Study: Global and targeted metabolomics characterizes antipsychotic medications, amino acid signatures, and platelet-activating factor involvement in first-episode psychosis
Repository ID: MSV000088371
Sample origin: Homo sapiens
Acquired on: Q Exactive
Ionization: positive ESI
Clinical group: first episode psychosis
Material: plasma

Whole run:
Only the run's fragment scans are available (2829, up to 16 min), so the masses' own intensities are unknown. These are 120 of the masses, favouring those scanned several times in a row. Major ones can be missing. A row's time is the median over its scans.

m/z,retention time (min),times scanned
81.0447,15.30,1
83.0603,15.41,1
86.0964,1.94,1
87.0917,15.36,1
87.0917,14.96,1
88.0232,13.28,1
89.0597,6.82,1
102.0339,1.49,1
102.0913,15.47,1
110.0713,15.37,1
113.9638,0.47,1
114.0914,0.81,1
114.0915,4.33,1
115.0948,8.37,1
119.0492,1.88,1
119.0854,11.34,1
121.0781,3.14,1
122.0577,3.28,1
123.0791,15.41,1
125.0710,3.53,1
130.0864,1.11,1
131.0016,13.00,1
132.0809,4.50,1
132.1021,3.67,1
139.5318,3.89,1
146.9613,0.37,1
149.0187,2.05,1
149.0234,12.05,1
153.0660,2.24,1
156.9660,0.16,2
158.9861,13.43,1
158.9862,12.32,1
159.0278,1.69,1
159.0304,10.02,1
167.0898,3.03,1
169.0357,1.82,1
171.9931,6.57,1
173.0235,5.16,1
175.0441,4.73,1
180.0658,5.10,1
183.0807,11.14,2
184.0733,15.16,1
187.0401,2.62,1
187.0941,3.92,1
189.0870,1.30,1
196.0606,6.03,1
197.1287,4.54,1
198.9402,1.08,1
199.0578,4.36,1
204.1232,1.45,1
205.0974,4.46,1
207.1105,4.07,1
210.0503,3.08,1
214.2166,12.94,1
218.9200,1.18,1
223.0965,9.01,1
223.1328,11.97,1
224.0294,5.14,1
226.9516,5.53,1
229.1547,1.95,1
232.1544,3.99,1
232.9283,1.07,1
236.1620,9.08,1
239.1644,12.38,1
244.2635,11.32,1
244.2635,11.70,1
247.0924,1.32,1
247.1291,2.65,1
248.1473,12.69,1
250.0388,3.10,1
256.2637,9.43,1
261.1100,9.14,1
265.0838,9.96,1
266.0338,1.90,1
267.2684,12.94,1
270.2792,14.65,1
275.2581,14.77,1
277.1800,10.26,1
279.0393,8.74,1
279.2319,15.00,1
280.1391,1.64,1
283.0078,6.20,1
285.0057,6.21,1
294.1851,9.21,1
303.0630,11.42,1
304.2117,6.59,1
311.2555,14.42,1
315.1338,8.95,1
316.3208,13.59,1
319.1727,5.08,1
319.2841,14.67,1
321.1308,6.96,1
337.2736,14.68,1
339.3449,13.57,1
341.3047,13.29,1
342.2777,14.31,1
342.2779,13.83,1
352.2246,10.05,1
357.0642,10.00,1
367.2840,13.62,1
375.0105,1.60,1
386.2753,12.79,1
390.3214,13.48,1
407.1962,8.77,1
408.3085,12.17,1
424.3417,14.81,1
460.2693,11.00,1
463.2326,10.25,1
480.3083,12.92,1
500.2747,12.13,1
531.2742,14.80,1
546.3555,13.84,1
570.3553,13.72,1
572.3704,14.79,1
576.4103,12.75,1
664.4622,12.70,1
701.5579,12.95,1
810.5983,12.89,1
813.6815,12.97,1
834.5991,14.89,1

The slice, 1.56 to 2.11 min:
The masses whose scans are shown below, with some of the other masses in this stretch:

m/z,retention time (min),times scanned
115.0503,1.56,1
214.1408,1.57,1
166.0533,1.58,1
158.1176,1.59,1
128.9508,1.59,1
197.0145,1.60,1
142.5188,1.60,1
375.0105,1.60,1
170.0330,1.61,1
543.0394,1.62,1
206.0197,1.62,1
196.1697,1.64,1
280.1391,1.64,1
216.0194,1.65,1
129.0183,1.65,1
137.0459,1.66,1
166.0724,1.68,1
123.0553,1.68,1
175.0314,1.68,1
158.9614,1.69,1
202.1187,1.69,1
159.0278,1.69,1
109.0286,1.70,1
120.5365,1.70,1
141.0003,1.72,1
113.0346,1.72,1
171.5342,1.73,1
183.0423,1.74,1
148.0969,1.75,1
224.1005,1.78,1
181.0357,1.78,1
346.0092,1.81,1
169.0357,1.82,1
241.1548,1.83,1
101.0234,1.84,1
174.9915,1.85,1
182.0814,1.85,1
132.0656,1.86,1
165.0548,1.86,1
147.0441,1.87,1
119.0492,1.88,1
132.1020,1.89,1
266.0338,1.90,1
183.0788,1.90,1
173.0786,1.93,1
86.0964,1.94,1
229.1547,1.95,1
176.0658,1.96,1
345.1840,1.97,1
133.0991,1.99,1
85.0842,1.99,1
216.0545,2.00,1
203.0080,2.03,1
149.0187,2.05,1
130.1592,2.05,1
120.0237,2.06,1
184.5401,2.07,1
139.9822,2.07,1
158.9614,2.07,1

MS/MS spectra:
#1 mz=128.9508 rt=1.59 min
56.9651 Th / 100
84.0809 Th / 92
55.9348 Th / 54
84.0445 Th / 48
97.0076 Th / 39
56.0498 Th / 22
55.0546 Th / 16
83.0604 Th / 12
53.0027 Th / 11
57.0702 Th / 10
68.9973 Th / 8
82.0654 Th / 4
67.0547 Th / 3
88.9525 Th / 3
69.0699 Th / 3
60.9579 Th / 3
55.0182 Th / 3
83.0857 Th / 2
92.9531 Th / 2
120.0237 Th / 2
Likely iron adduct ion: FeC2H3NO2+. This scan alone may not settle the call.

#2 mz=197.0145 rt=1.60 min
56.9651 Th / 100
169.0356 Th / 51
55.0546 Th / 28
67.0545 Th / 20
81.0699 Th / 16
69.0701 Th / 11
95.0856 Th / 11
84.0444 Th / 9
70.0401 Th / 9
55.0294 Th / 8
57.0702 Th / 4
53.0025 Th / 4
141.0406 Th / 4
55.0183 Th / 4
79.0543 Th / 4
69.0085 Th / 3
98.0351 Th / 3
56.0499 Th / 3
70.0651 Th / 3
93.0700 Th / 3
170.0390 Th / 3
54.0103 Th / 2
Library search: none. No confident formula. Fragments with one fitting formula: 70.0401 C2H4N3+, 55.0294 C2H3N2+.

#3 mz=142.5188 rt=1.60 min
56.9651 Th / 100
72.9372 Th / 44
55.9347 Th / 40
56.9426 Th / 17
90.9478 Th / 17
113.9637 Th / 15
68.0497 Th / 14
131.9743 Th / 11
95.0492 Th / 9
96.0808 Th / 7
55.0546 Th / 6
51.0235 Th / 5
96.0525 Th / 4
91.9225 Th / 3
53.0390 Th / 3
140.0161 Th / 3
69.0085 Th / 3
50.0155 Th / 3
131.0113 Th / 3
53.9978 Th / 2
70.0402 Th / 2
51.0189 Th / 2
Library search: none. No confident formula.

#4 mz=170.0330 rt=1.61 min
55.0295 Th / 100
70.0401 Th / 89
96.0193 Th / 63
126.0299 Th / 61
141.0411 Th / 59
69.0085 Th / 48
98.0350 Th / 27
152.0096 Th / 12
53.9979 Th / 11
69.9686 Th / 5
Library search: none. No confident formula. Fragments with one fitting formula: 96.0193 C3H2N3O+, 70.0401 C2H4N3+, 69.0085 C2HN2O+, 55.0295 C2H3N2+.

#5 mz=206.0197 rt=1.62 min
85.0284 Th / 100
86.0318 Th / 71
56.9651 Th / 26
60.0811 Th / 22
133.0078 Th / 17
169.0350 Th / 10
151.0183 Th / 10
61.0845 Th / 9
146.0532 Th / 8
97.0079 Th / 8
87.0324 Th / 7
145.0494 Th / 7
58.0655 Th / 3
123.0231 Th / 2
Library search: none. No confident formula. Fragments with one fitting formula: 85.0284 C4H5O2+.

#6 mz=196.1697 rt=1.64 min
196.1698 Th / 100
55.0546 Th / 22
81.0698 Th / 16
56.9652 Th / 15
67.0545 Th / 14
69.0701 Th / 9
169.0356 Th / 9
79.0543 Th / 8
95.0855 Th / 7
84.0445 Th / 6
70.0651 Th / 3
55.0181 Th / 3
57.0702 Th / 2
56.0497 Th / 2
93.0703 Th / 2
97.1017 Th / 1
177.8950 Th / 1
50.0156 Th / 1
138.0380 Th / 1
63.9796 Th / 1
C12H22NO+; most likely C12H21NO as [M+H]+. No structure assigned.
Assigned peaks:
196.1698 C12H22NO+ (precursor)
97.1017 C7H13+ (loss of C5H9NO)
95.0855 C7H11+ (loss of C5H11NO)
93.0703 C7H9+ (loss of C5H13NO)
84.0445 C4H6NO+ (loss of C8H16)
81.0698 C6H9+ (loss of C6H13NO)
79.0543 C6H7+ (loss of C6H15NO)
70.0651 C4H8N+ (loss of C8H14O)
69.0701 C5H9+ (loss of C7H13NO)
67.0545 C5H7+ (loss of C7H15NO)
57.0702 C4H9+ (loss of C8H13NO)
56.0497 C3H6N+ (loss of C9H16O)
55.0546 C4H7+ (loss of C8H15NO)
55.0181 C3H3O+ (loss of C9H19N)

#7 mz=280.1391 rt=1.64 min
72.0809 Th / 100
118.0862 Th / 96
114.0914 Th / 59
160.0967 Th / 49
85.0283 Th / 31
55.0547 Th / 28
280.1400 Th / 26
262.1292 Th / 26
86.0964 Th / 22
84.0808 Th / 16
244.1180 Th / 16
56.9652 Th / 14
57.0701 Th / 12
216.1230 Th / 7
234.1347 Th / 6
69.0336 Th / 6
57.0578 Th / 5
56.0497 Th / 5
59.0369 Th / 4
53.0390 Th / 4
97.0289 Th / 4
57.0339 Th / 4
C11H22NO7+; most likely C11H21NO7 as [M+H]+. No structure assigned.
Assigned peaks:
280.1400 C11H22NO7+ (precursor)
262.1292 C11H20NO6+ (loss of H2O)
244.1180 C11H18NO5+ (loss of 2 H2O)
234.1347 C10H20NO5+ (loss of CH2O2)
216.1230 C10H18NO4+ (loss of CH2O2 + H2O)
160.0967 C7H14NO3+ (loss of C4H8O4)
118.0862 C5H12NO2+ (loss of C6H10O5)
114.0914 C6H12NO+ (loss of C5H10O6)
86.0964 C5H12N+ (loss of C6H10O7)
85.0283 C4H5O2+ (loss of C7H17NO5)
84.0808 C5H10N+ (loss of C6H12O7)
72.0809 C4H10N+
69.0336 C4H5O+
57.0701 C4H9+
56.0497 C3H6N+
55.0547 C4H7+
53.0390 C4H5+
Candidates for C11H21NO7 [M+H]+, with the chance of each:
CC(C)C(NC1OC(CO)C(O)C(O)C1O)C(=O)O, p=15%
CC(C)C(NC(C=O)C(O)C(O)C(O)CO)C(=O)O, p=12%
Fructosyl valine, CC(C)C(NC1(CO)OC(CO)C(O)C1O)C(=O)O, p=4%
CC(C)C(N)C(=O)OC(C=O)C(O)C(O)C(O)CO, p=3%
none of these, p=66%

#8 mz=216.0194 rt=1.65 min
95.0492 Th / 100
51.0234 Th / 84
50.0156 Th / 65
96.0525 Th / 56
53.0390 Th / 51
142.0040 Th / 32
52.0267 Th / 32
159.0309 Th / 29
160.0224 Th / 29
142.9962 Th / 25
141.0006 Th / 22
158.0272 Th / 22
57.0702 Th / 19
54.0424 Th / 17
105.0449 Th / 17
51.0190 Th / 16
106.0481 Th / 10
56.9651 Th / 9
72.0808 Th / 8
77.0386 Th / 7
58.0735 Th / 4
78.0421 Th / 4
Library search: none. No confident formula. Fragments with one fitting formula: 77.0386 C6H5+, 53.0390 C4H5+, 51.0234 C4H3+.

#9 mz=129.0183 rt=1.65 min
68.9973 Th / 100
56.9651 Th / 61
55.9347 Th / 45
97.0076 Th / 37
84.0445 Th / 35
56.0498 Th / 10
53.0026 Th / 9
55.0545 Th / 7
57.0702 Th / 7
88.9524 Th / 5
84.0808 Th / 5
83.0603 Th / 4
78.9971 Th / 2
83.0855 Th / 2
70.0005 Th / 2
Tentative composition C5H5O4+. This scan alone may not settle the call. Some main peaks are unassigned, so the spectrum may be mixed.

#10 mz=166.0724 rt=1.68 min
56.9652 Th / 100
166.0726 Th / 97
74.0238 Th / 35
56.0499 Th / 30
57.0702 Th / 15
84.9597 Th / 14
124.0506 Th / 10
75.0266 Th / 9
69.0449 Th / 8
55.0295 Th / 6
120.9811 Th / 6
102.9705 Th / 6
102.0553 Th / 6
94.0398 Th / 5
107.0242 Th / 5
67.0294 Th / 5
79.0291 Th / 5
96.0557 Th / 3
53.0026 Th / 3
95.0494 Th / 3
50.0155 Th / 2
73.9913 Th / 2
Tentative composition C6H8N5O+. The call may need more than this one scan.

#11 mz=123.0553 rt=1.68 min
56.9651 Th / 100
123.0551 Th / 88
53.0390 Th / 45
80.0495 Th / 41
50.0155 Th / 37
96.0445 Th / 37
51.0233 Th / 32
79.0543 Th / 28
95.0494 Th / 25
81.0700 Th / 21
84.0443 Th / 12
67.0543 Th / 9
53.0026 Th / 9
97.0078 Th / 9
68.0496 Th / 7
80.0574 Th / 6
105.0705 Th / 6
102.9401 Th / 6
C6H6N2O, seen as [M+H]+; assigned to Nicotinamide, NC(=O)c1cccnc1. Class: Pyridines and derivatives.
Assigned peaks:
123.0551 C6H7N2O+ (precursor)
96.0445 C5H6NO+ (loss of HCN)
84.0443 C4H6NO+ (loss of C2HN)
80.0495 C5H6N+ (loss of HNCO)
68.0496 C4H6N+ (loss of C2HNO)
67.0543 C5H7+ (loss of CN2O)
53.0390 C4H5+ (loss of C2H2N2O)
53.0026 C3HO+ (loss of C3H6N2)
51.0233 C4H3+ (loss of C2H4N2O)
50.0155 C4H2+•
Candidates for C6H6N2O [M+H]+, with the chance of each:
Nicotinamide, NC(=O)c1cccnc1, p=90%
none of these, p=10%

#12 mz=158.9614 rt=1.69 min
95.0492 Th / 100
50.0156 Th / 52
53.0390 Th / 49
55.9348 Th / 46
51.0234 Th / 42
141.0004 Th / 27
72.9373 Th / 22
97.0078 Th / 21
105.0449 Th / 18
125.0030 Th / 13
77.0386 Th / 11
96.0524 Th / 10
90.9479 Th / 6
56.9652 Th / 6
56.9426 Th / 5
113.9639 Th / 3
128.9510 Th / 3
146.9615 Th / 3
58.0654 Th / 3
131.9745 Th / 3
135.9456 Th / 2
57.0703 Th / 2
Likely salt cluster ion. This scan alone may not settle the call.

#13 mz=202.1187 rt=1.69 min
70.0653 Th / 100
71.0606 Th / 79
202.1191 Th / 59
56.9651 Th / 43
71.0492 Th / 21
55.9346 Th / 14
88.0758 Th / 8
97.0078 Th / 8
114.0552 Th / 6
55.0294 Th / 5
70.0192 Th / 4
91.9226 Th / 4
Ion formula C8H16N3O3+; adduct and structure open. Class: Carboxylic acids and derivatives. This scan alone may not settle the call.
Assigned peaks:
202.1191 C8H16N3O3+ (precursor)
114.0552 C5H8NO2+ (loss of C3H8N2O)
88.0758 C4H10NO+ (loss of C4H6N2O2)
71.0606 C3H7N2+ (loss of C5H9NO3)
71.0492 C4H7O+ (loss of C4H9N3O2)
70.0653 C4H8N+ (loss of C4H8N2O3)
55.0294 C2H3N2+ (loss of C6H13NO3)
Candidates for C8H15N3O3 [M+H]+, with the chance of each:
2-Oxo-5-(3,3-dimethylguanidine-1-yl)pentanoic acid, CN(C)C(N)=NCCCC(=O)C(=O)O, p=29%
5-(3,3'-dimethylguanidino)-2-oxopentanoate, CN=C(NC)NCCCC(=O)C(=O)O, p=27%
none of these, p=44%

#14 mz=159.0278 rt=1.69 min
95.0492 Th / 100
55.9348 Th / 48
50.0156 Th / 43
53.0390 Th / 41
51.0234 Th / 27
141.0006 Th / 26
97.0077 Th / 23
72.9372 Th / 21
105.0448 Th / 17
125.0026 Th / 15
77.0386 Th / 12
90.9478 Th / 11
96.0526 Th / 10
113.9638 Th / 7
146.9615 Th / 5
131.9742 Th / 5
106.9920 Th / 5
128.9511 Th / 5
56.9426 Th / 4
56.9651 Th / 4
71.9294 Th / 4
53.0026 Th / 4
Ion formula C5H4N4NaO+; adduct and structure open. Another ion of the same compound would help confirm this. Some main peaks are unassigned, so the spectrum may be mixed.

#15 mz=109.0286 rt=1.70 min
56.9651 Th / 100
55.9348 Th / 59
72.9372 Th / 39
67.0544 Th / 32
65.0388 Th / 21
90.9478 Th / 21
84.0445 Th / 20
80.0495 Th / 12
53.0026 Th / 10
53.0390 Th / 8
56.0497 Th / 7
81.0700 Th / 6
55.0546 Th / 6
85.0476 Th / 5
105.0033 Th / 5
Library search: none. No confident formula. Losses from the precursor: CO2 to 65.0388. Fragments with one fitting formula: 65.0388 C5H5+, 53.0390 C4H5+.

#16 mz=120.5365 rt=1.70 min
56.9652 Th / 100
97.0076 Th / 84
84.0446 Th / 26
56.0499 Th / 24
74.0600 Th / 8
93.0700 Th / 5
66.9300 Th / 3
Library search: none. No confident formula.

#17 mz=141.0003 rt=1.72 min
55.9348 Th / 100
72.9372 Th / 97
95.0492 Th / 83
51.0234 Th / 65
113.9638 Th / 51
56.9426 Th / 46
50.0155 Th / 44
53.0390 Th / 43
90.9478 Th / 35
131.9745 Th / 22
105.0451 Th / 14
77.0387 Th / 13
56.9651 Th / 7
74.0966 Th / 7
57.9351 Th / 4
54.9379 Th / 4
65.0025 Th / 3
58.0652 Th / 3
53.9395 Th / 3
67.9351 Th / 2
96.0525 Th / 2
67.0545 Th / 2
Ion formula C6H5O2S+; adduct and structure open. Some main peaks are unassigned, so the spectrum may be mixed.

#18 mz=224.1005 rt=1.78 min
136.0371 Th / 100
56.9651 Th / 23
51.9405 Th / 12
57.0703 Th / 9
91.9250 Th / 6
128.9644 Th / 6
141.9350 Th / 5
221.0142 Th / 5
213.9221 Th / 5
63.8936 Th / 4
Ion formula C8H15N3NaO3+; adduct and structure open. Class: Carboxylic acids and derivatives. Another ion of the same compound would help confirm this.
Assigned peaks:
136.0371 C5H7NNaO2+ (loss of C3H8N2O)
57.0703 C4H9+ (loss of C4H6N3NaO3)

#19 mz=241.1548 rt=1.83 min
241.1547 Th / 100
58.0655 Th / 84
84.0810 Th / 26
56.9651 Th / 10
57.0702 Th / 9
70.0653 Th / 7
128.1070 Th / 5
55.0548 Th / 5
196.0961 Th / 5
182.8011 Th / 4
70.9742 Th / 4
Ion formula C12H21N2O3+; adduct and structure open.
Assigned peaks:
241.1547 C12H21N2O3+ (precursor)
196.0961 C10H14NO3+ (loss of C2H7N)
128.1070 C7H14NO+ (loss of C5H7NO2)
84.0810 C5H10N+ (loss of C7H11NO3)
70.0653 C4H8N+ (loss of C8H13NO3)
58.0655 C3H8N+ (loss of C9H13NO3)
57.0702 C4H9+ (loss of C8H12N2O3)
55.0548 C4H7+ (loss of C8H14N2O3)

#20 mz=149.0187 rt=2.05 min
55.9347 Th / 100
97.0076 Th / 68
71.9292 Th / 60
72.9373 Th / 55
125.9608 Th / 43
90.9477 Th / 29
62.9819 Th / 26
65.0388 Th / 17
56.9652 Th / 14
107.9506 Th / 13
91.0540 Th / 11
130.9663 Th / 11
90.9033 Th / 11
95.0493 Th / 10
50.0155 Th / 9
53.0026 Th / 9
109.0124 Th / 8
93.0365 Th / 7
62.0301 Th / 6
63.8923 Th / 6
Likely inorganic or metal-containing ion.

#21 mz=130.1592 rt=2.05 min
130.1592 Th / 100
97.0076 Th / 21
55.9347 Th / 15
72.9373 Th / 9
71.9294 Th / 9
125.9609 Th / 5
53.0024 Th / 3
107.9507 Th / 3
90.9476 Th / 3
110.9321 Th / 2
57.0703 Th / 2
Tentative composition C8H20N+. The call may need more than this one scan.

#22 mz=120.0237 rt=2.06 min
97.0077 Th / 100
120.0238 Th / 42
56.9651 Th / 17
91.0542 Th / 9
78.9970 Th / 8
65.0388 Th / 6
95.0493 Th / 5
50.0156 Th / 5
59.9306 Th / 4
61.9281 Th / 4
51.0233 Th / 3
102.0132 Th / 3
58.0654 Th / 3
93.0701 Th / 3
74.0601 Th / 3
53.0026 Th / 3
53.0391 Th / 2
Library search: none. No confident formula.

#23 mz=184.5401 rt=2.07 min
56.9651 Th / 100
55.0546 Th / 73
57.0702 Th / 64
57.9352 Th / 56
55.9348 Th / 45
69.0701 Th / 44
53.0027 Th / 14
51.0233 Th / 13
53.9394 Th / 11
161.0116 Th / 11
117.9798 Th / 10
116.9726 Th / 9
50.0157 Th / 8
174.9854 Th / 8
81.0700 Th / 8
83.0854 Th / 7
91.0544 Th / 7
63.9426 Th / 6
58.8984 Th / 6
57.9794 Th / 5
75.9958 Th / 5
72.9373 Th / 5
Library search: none. No confident formula.

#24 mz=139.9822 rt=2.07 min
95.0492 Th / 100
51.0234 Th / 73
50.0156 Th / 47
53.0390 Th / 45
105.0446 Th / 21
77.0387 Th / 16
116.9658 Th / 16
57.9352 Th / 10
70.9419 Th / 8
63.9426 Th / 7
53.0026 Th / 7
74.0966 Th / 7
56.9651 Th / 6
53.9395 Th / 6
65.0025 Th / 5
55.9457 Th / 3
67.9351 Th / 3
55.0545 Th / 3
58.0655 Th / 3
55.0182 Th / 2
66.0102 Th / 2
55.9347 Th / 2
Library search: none. No confident formula.

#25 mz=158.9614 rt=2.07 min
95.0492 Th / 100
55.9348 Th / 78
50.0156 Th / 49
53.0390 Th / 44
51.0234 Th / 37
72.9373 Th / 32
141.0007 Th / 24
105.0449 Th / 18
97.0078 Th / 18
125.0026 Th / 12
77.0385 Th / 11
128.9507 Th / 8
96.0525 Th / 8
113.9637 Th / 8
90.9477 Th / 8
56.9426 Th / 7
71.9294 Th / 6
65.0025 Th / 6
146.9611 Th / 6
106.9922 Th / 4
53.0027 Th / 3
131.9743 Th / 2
Likely salt cluster ion.

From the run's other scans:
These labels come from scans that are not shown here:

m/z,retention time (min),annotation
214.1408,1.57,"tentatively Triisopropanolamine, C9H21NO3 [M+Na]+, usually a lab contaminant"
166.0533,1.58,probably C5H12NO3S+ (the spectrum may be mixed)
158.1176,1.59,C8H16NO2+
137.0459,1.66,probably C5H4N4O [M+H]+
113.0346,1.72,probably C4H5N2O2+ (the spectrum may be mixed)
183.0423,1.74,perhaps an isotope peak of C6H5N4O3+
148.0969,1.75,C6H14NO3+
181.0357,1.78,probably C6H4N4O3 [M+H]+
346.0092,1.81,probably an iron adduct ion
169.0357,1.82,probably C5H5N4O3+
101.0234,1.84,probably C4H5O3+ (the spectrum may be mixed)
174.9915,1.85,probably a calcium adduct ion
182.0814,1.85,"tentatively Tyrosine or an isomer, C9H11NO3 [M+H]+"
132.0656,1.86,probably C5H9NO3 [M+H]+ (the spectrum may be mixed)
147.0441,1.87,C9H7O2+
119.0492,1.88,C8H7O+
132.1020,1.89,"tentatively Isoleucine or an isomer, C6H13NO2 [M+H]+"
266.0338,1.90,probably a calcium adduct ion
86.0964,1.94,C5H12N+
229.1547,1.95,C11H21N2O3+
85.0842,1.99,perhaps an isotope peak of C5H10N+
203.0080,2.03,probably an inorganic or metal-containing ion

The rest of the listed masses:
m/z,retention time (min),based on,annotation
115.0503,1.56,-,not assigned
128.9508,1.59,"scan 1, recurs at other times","probably an iron adduct ion (perhaps background, or a peak's tail)"
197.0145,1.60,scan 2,not assigned
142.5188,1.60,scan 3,not assigned
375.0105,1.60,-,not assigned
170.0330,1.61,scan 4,not assigned
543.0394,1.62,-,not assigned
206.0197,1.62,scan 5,not assigned
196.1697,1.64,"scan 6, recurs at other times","probably C12H21NO [M+H]+ (perhaps background, or a peak's tail)"
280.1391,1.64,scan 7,probably C11H21NO7 [M+H]+
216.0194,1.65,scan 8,not assigned
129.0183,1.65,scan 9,tentatively C5H5O4+ (the spectrum may be mixed)
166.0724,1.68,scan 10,tentatively C6H8N5O+
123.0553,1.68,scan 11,"Nicotinamide, C6H6N2O [M+H]+"
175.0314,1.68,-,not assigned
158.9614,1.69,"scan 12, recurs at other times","probably a salt cluster ion (perhaps background, or a peak's tail)"
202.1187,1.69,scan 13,probably C8H16N3O3+
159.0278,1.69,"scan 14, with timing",probably [M+Na]+ of the molecule that gives 137.0459 (C5H4N4O)
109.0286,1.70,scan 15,not assigned
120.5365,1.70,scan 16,not assigned
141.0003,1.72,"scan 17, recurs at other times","probably C6H5O2S+ (the spectrum may be mixed) (perhaps background, or a peak's tail)"
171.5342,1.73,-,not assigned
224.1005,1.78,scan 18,probably C8H15N3NaO3+
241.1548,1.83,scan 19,C12H21N2O3+
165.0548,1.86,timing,probably [M+H-NH3]+ of the molecule that gives 182.0814 (tentatively Tyrosine or an isomer)
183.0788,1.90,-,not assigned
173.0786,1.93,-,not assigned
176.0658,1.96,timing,probably [M+2Na-H]+ of the molecule that gives 132.1020 (tentatively Isoleucine or an isomer)
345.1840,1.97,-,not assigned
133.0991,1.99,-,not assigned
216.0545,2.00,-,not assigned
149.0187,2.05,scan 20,probably an inorganic or metal-containing ion
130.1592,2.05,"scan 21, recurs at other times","tentatively C8H20N+ (perhaps background, or a peak's tail)"
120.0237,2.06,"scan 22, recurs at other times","not assigned (perhaps background, or a peak's tail)"
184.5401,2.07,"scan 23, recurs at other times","not assigned (perhaps background, or a peak's tail)"
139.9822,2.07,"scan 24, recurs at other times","not assigned (perhaps background, or a peak's tail)"
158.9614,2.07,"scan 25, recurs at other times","probably a salt cluster ion (perhaps background, or a peak's tail)"

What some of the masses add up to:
- At 1.66 min, 2 masses probably come from one molecule, C5H4N4O: 137.0459 [M+H]+ and 159.0278 [M+Na]+.
- At 1.85 min, 2 masses probably come from one molecule, tentatively Tyrosine or an isomer (C9H11NO3): 182.0814 [M+H]+ and 165.0548 [M+H-NH3]+.
- At 1.89 min, 2 masses probably come from one molecule, tentatively Isoleucine or an isomer (C6H13NO2): 132.1020 [M+H]+ and 176.0658 [M+2Na-H]+.